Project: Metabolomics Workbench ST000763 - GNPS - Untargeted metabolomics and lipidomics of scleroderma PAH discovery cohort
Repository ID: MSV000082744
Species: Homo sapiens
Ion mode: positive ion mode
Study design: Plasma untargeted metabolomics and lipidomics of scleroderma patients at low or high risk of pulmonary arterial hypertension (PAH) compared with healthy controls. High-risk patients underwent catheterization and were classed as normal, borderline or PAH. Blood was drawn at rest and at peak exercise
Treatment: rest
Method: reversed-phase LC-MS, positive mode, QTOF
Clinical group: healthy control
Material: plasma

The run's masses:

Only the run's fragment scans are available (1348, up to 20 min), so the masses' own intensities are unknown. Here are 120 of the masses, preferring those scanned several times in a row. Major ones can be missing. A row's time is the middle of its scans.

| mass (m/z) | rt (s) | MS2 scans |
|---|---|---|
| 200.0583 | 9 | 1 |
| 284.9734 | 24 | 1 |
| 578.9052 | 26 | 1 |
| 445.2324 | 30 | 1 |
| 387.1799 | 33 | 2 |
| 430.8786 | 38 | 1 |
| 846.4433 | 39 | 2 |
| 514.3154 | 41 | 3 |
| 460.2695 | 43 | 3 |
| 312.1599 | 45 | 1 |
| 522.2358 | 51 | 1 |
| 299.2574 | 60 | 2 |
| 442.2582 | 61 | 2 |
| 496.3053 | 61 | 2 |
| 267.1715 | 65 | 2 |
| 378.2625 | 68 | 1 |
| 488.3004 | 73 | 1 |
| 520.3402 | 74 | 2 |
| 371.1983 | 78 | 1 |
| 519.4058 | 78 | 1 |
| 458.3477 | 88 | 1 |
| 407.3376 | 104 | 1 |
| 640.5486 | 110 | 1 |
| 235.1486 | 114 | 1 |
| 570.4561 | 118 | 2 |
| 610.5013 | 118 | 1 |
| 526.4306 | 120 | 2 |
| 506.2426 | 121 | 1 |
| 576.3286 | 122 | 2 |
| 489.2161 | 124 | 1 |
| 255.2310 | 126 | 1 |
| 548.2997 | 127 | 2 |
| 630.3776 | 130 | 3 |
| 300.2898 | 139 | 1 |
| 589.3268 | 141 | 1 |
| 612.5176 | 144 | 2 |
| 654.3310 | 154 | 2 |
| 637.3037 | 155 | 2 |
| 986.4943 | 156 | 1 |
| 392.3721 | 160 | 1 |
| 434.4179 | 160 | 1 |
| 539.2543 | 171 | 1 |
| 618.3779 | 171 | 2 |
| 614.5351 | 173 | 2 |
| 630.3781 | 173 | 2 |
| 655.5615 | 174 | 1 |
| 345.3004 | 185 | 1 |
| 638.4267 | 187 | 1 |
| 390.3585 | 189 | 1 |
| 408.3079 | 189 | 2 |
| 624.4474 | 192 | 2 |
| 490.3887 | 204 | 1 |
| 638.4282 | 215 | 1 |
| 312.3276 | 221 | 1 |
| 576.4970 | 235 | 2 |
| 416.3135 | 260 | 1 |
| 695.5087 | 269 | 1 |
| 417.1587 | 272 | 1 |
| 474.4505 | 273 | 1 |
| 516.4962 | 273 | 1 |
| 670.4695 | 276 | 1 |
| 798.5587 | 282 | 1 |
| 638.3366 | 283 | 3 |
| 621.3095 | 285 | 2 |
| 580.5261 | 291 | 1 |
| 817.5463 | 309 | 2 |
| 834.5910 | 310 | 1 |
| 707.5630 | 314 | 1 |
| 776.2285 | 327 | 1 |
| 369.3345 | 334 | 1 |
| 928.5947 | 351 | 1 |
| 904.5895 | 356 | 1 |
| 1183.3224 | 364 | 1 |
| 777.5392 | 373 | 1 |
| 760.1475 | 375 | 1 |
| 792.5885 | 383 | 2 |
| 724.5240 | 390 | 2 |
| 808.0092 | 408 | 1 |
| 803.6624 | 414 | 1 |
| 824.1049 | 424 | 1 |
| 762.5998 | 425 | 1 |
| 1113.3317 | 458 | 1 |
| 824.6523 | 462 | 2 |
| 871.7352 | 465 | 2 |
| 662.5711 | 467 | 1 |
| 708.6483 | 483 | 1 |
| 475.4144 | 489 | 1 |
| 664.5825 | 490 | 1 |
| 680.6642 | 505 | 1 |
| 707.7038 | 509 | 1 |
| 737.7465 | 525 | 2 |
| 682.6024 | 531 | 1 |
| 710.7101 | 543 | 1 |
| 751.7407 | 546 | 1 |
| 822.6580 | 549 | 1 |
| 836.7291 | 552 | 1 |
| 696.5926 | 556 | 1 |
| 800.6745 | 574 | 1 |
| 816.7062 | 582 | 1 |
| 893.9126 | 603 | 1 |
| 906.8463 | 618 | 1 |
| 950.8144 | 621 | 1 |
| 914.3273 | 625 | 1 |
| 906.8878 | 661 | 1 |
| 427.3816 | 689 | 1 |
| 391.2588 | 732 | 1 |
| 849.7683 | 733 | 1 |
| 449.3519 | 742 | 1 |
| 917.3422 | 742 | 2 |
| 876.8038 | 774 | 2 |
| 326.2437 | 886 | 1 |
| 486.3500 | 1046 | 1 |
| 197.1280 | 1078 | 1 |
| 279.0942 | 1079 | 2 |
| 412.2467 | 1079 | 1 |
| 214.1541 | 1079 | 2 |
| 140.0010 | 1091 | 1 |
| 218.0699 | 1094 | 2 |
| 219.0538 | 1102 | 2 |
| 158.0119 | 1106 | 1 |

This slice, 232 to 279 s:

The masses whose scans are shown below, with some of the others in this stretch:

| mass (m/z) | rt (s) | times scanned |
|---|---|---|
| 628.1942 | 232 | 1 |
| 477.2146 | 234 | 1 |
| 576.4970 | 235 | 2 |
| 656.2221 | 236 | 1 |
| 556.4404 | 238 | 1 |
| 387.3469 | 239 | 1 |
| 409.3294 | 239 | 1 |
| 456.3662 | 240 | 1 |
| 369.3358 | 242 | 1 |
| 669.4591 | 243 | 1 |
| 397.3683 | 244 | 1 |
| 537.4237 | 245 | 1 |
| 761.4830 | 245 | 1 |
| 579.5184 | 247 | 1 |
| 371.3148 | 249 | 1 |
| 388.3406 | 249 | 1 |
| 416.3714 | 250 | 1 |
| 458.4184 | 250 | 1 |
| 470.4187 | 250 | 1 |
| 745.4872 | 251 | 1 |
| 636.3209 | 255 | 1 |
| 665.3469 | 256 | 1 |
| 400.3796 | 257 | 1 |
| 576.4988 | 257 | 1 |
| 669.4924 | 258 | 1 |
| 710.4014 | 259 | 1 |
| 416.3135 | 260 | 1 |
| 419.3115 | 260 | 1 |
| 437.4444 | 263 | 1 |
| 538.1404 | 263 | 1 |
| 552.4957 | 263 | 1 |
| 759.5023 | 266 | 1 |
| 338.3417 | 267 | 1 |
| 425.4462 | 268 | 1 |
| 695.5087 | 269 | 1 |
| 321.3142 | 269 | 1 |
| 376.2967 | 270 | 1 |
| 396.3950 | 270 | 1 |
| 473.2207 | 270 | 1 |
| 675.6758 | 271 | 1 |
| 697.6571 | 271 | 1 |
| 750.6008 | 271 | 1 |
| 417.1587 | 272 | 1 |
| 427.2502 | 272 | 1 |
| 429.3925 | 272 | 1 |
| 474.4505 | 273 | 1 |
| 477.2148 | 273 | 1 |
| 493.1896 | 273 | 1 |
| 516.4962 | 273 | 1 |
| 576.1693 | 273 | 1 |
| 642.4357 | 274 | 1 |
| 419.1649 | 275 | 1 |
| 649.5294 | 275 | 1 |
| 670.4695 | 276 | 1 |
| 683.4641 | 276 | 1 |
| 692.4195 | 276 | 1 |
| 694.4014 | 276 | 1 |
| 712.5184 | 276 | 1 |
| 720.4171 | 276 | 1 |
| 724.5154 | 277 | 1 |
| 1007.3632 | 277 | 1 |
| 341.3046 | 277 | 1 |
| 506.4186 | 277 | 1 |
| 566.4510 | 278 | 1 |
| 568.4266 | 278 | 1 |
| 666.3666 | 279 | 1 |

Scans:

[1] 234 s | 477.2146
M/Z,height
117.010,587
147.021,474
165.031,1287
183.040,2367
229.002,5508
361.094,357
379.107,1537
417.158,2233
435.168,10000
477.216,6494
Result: Best ion formula, uncertain: C22H39O7P2+. Estimated probability 0.74. Likely class: Benzene and substituted derivatives.
Assigned peaks:
- 477.216 precursor
- 435.168 C19H33O7P2+ (loss of C3H6)
- 417.158 C19H31O6P2+ (loss of C3H8O)
- 379.107 C15H25O7P2+ (loss of C7H14)
- 229.002 C5H11O6P2+
- 165.031 C5H10O4P+
- 147.021 C5H8O3P+

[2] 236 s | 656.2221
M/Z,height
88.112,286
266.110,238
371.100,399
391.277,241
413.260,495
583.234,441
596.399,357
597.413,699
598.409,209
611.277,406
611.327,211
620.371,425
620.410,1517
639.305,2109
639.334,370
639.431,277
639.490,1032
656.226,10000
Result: Low-mass fragments fit 88.112 C5H14N+.

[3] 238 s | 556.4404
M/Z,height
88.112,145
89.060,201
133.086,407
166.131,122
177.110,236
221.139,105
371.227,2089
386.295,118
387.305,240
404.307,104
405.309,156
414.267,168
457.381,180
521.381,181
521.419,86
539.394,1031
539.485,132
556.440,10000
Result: Ion C28H62NO9+, likely [M+NH4]+ of C28H58O9; structure open. Estimated probability 0.89. Likely class: Organooxygen compounds.
Assigned peaks:
- 556.440 precursor
- 371.227 C16H35O9+
- 221.139 C10H21O5+
- 133.086 C6H13O3+
- 89.060 C4H9O2+
Chance of each structure for C28H58O9 [M+NH4]+:
- Octaethylene glycol monododecyl ether, CCCCCCCCCCCCOCCOCCOCCOCCOCCOCCOCCOCCO 47%
- CCCCCCOCCOCCOCCOCCOCCOCCOCCOCCOCCCCCC 5%
- something else 48%

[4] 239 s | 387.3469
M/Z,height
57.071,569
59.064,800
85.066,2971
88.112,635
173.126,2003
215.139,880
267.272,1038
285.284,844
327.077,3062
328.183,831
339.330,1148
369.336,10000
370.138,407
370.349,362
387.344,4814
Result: The ion is C23H47O4+. A better scan would help confirm this.

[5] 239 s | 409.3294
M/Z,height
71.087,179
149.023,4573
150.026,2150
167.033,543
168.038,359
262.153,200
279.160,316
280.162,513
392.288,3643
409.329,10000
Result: The ion is C23H46NaO4+. This ion alone may not settle the call.

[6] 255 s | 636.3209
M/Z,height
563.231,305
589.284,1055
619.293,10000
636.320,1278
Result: Tentative formulas, best first: C33H50NO9S+ 0.11.

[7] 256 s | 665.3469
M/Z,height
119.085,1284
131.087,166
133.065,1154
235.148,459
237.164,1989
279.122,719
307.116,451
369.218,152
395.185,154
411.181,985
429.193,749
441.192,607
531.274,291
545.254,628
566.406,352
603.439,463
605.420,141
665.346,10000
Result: Low-mass fragments fit 131.087 C10H11+. Tentative formulas, best first: C42H49O7+ 0.14.

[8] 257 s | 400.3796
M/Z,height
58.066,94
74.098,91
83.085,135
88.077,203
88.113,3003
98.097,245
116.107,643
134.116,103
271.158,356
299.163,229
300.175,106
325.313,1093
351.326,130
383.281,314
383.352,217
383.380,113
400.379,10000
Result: Ion C24H50NO3+, likely [M+H]+ of C24H49NO3; structure open.

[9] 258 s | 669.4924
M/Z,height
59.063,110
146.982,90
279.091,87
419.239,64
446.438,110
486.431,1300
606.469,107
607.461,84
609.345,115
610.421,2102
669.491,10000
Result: A weak lead: SM 30:1;O2, C35H71N2O6P, [M+Na]+. Estimated probability 0.52.
Assigned peaks:
- 669.491 precursor
- 610.421 C32H62NNaO6P+ (loss of C3H9N)
- 446.438 C30H56NO+
- 146.982 C2H5NaO4P+

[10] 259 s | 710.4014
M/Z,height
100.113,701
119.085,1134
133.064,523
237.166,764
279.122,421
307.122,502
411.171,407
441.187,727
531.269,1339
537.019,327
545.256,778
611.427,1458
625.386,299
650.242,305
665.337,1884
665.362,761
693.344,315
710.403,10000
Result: Low-mass fragments fit 100.113 C6H14N+.

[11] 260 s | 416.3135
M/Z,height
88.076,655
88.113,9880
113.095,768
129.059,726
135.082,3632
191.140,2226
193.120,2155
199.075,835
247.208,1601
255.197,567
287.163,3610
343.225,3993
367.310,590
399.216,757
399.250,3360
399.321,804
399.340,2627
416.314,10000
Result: Best ion formula, uncertain: C26H42NO3+. A better scan would help confirm this.

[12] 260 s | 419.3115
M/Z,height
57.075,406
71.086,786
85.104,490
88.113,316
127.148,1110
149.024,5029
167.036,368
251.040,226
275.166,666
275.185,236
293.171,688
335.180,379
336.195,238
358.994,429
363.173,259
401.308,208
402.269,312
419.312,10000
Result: Low-mass fragments fit 127.148 C9H19+, 88.113 C5H14N+, 71.086 C5H11+.

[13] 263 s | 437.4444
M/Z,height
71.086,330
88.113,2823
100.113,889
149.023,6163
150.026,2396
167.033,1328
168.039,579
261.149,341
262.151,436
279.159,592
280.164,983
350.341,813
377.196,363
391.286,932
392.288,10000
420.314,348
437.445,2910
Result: Low-mass fragments fit 100.113 C6H14N+, 88.113 C5H14N+.

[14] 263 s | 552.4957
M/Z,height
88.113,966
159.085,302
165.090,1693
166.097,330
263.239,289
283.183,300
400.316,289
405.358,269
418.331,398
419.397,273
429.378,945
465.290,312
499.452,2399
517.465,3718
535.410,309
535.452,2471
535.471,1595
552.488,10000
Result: Losses from the precursor: NH3 to 535.471. Low-mass fragments fit 166.097 C8H12N3O+, 88.113 C5H14N+.

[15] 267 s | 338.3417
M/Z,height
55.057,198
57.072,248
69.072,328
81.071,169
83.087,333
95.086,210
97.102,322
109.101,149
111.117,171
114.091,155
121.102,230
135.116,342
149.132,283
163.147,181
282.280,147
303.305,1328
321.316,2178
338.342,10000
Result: The ion is C22H44NO+. Estimated probability 1.00.
Assigned peaks:
- 338.342 precursor
- 321.316 C22H41O+ (loss of NH3)
- 303.305 C22H39+ (loss of H2O + NH3)
- 282.280 C18H36NO+ (loss of C4H8)
- 149.132 C11H17+
- 135.116 C10H15+
- 121.102 C9H13+
- 114.091 C6H12NO+
- 111.117 C8H15+
- 109.101 C8H13+
- 97.102 C7H13+
- 95.086 C7H11+
- 83.087 C6H11+

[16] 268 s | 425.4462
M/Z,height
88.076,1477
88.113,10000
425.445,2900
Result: Tentative formulas, best first: C27H57N2O+ 0.52. The first would be C27H56N2O as [M+H]+. If C27H57N2O+: peaks explained: 88.113 C5H14N+, 88.076 C4H10NO+.

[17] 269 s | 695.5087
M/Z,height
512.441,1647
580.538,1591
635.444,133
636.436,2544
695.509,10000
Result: Lipid SM 32:2;O2 (C37H73N2O6P, [M+Na]+); chains and positions are not fixed. Estimated probability 0.96.
Assigned peaks:
- 695.509 precursor
- 636.436 C34H64NNaO6P+ (loss of C3H9N)
- 635.444 C35H65NaO6P+ (loss of C2H8N2)

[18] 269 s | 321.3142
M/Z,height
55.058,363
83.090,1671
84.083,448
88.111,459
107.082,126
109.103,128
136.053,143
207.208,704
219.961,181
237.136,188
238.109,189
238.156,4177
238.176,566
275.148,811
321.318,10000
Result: The ion is C22H41O+. A better scan would help confirm this.

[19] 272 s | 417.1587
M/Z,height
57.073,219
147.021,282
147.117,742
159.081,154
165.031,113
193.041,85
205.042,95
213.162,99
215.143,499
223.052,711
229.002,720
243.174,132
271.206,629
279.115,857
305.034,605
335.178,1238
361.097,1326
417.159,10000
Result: Likely CC(C)(C)c1ccc(OP2OCC3(COP(O)OC3)CO2)c(C(C)(C)C)c1 (C19H30O6P2, [M+H]+). Estimated probability 0.70. Likely class: Benzene and substituted derivatives.
Assigned peaks:
- 417.159 precursor
- 361.097 C15H23O6P2+ (loss of C4H8)
- 335.178 C19H28O3P+ (loss of H3O3P)
- 305.034 C11H15O6P2+
- 279.115 C15H20O3P+
- 243.174 C17H23O+
- 229.002 C5H11O6P2+
- 223.052 C11H12O3P+
- 215.143 C15H19O+
- 159.081 C11H11O+
- 147.117 C11H15+
- 147.021 C5H8O3P+
Chance of each structure for C19H30O6P2 [M+H]+:
- CC(C)(C)c1ccc(OP2OCC3(COP(O)OC3)CO2)c(C(C)(C)C)c1 70%
- something else 30%

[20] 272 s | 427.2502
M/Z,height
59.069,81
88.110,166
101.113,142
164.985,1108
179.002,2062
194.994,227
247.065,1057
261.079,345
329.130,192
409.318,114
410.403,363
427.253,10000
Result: Tentative formulas, best first: C23H39O5S+ 0.14.

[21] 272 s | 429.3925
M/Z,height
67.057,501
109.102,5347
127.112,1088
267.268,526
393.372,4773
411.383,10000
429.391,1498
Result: Ion C26H53O4+, likely [M+H]+ of C26H52O4; structure open. Estimated probability 1.00. Likely class: Fatty Acyls.
Assigned peaks:
- 429.391 precursor
- 411.383 C26H51O3+ (loss of H2O)
- 393.372 C26H49O2+ (loss of 2 H2O)
- 267.268 C18H35O+
- 127.112 C8H15O+
- 109.102 C8H13+

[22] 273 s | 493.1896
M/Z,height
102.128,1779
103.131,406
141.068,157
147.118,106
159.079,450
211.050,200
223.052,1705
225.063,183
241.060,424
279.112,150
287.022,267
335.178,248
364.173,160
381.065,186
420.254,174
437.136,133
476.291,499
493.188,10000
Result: Low-mass fragments fit 147.118 C11H15+, 102.128 C6H16N+.

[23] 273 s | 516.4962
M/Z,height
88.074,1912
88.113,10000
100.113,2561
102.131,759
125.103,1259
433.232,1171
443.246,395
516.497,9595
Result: Low-mass fragments fit 100.113 C6H14N+, 88.113 C5H14N+. Tentative formulas, best first: C31H66NO4+ 0.32.

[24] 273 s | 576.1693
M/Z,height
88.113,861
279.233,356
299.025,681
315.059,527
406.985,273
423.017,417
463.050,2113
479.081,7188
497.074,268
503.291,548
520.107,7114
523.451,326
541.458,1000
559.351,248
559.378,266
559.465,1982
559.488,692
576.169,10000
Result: Losses from the precursor: C4H8 to 520.107. Low-mass fragments fit 88.113 C5H14N+. Tentative formulas, best first: C20H35NO16P+ 0.11.

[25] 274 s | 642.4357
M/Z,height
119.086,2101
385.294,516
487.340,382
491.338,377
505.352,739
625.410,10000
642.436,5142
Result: Losses from the precursor: NH3 to 625.410. Tentative formulas, best first: C38H60NO7+ 0.67. The first would be C38H56O7 as [M+NH4]+. If C38H60NO7+: fragments: 625.410 C38H57O7+, 505.352 C30H49O6+, 385.294 C22H41O5+, 119.086 C9H11+.

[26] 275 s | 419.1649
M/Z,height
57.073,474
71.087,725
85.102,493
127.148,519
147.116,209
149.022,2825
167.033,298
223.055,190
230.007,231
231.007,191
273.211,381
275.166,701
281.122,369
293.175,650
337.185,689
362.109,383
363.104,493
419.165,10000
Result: [M+H]+ of C19H30O6P2; best candidate, uncertain: CC(C)(C)c1ccc(OP2OCC3(COP(O)OC3)CO2)c(C(C)(C)C)c1. The selected precursor is its M+2 isotope peak. Estimated probability 0.58.

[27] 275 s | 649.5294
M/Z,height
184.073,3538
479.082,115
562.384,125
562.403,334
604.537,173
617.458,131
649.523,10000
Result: Level 3: SM 30:0;O2 | C35H73N2O6P | [M+H]+. Only the total of carbons and double bonds is known.
Assigned peaks:
- 649.523 precursor
- 184.073 C5H15NO4P+

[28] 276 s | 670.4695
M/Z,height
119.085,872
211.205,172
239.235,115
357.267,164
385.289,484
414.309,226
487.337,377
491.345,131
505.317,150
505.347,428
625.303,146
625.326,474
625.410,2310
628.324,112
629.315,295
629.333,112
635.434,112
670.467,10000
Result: Losses from the precursor: C2H7N to 625.410. Low-mass fragments fit 119.085 C9H11+.

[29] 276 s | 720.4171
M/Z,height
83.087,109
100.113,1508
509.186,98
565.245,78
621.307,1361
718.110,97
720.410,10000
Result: Low-mass fragments fit 100.113 C6H14N+, 83.087 C6H11+.

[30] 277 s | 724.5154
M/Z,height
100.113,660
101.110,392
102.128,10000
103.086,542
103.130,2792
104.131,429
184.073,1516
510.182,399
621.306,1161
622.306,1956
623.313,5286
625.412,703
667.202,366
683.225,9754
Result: Low-mass fragments fit 103.086 C4H11N2O+, 102.128 C6H16N+, 100.113 C6H14N+.

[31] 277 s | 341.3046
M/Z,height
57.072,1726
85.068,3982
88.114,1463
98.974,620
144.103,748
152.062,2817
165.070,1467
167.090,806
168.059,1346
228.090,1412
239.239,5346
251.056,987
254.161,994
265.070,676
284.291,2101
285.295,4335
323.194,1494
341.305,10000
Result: Best ion formula, uncertain: C21H41O3+.

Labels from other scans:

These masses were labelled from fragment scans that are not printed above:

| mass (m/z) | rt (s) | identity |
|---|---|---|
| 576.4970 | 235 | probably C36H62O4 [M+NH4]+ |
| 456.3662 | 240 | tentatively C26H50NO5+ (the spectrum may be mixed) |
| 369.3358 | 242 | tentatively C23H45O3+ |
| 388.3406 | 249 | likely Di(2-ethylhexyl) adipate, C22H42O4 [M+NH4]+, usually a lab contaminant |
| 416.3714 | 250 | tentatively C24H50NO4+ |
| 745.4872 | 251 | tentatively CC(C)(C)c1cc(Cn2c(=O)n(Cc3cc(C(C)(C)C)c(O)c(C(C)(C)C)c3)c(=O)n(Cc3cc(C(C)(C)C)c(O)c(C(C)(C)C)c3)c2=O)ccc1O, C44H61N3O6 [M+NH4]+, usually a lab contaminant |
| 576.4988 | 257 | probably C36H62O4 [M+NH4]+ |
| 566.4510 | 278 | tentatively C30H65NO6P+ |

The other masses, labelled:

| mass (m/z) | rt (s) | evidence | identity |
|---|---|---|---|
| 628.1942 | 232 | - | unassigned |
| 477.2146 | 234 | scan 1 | tentatively C22H39O7P2+ |
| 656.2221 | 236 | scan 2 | unassigned |
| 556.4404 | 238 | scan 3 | probably C28H58O9 [M+NH4]+ |
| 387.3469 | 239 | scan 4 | probably C23H47O4+ |
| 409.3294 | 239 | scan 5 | probably C23H46NaO4+ |
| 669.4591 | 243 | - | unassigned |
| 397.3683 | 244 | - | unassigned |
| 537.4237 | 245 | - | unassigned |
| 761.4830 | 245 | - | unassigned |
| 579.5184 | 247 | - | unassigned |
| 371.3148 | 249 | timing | probably [M+H]+ of the molecule that gives 388.3406 (likely Di(2-ethylhexyl) adipate), usually a lab contaminant |
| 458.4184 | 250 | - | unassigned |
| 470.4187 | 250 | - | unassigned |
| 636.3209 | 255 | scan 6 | unassigned |
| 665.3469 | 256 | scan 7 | unassigned |
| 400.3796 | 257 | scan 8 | probably C24H49NO3 [M+H]+ |
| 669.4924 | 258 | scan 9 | tentatively SM 30:1;O2, C35H71N2O6P [M+Na]+ |
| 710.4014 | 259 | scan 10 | unassigned |
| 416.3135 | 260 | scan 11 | tentatively C26H42NO3+ |
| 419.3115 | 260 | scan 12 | unassigned |
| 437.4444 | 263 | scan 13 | unassigned |
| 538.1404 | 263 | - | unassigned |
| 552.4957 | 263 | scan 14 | unassigned |
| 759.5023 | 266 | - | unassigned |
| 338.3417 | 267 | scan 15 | C22H44NO+ |
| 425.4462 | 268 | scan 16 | unassigned |
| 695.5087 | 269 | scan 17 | SM 32:2;O2, C37H73N2O6P [M+Na]+ |
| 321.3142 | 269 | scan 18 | probably C22H41O+ |
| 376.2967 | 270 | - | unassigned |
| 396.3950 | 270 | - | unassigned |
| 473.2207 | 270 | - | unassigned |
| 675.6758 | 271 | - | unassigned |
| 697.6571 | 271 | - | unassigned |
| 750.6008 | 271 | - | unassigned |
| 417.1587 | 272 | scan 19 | likely CC(C)(C)c1ccc(OP2OCC3(COP(O)OC3)CO2)c(C(C)(C)C)c1, C19H30O6P2 [M+H]+, usually a lab contaminant |
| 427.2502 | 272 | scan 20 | unassigned |
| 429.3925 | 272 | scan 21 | probably C26H52O4 [M+H]+ |
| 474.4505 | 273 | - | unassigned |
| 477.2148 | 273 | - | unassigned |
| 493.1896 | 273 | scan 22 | unassigned |
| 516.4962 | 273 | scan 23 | unassigned |
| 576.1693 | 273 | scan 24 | unassigned |
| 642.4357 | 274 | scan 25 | unassigned |
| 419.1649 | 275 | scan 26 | perhaps an isotope peak of C19H31O6P2+ |
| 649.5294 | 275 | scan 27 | SM 30:0;O2, C35H73N2O6P [M+H]+ |
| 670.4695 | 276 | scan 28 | unassigned |
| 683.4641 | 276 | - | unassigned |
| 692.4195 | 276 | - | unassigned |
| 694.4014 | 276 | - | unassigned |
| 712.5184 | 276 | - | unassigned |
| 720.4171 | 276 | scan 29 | unassigned |
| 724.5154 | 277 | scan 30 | unassigned |
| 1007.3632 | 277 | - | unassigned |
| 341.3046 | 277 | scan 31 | tentatively C21H41O3+ |
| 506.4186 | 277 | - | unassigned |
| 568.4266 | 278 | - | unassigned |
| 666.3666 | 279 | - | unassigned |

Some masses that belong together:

- At 249 s, 2 masses probably come from one molecule, likely Di(2-ethylhexyl) adipate (C22H42O4), usually a lab contaminant: 388.3406 [M+NH4]+ and 371.3148 [M+H]+.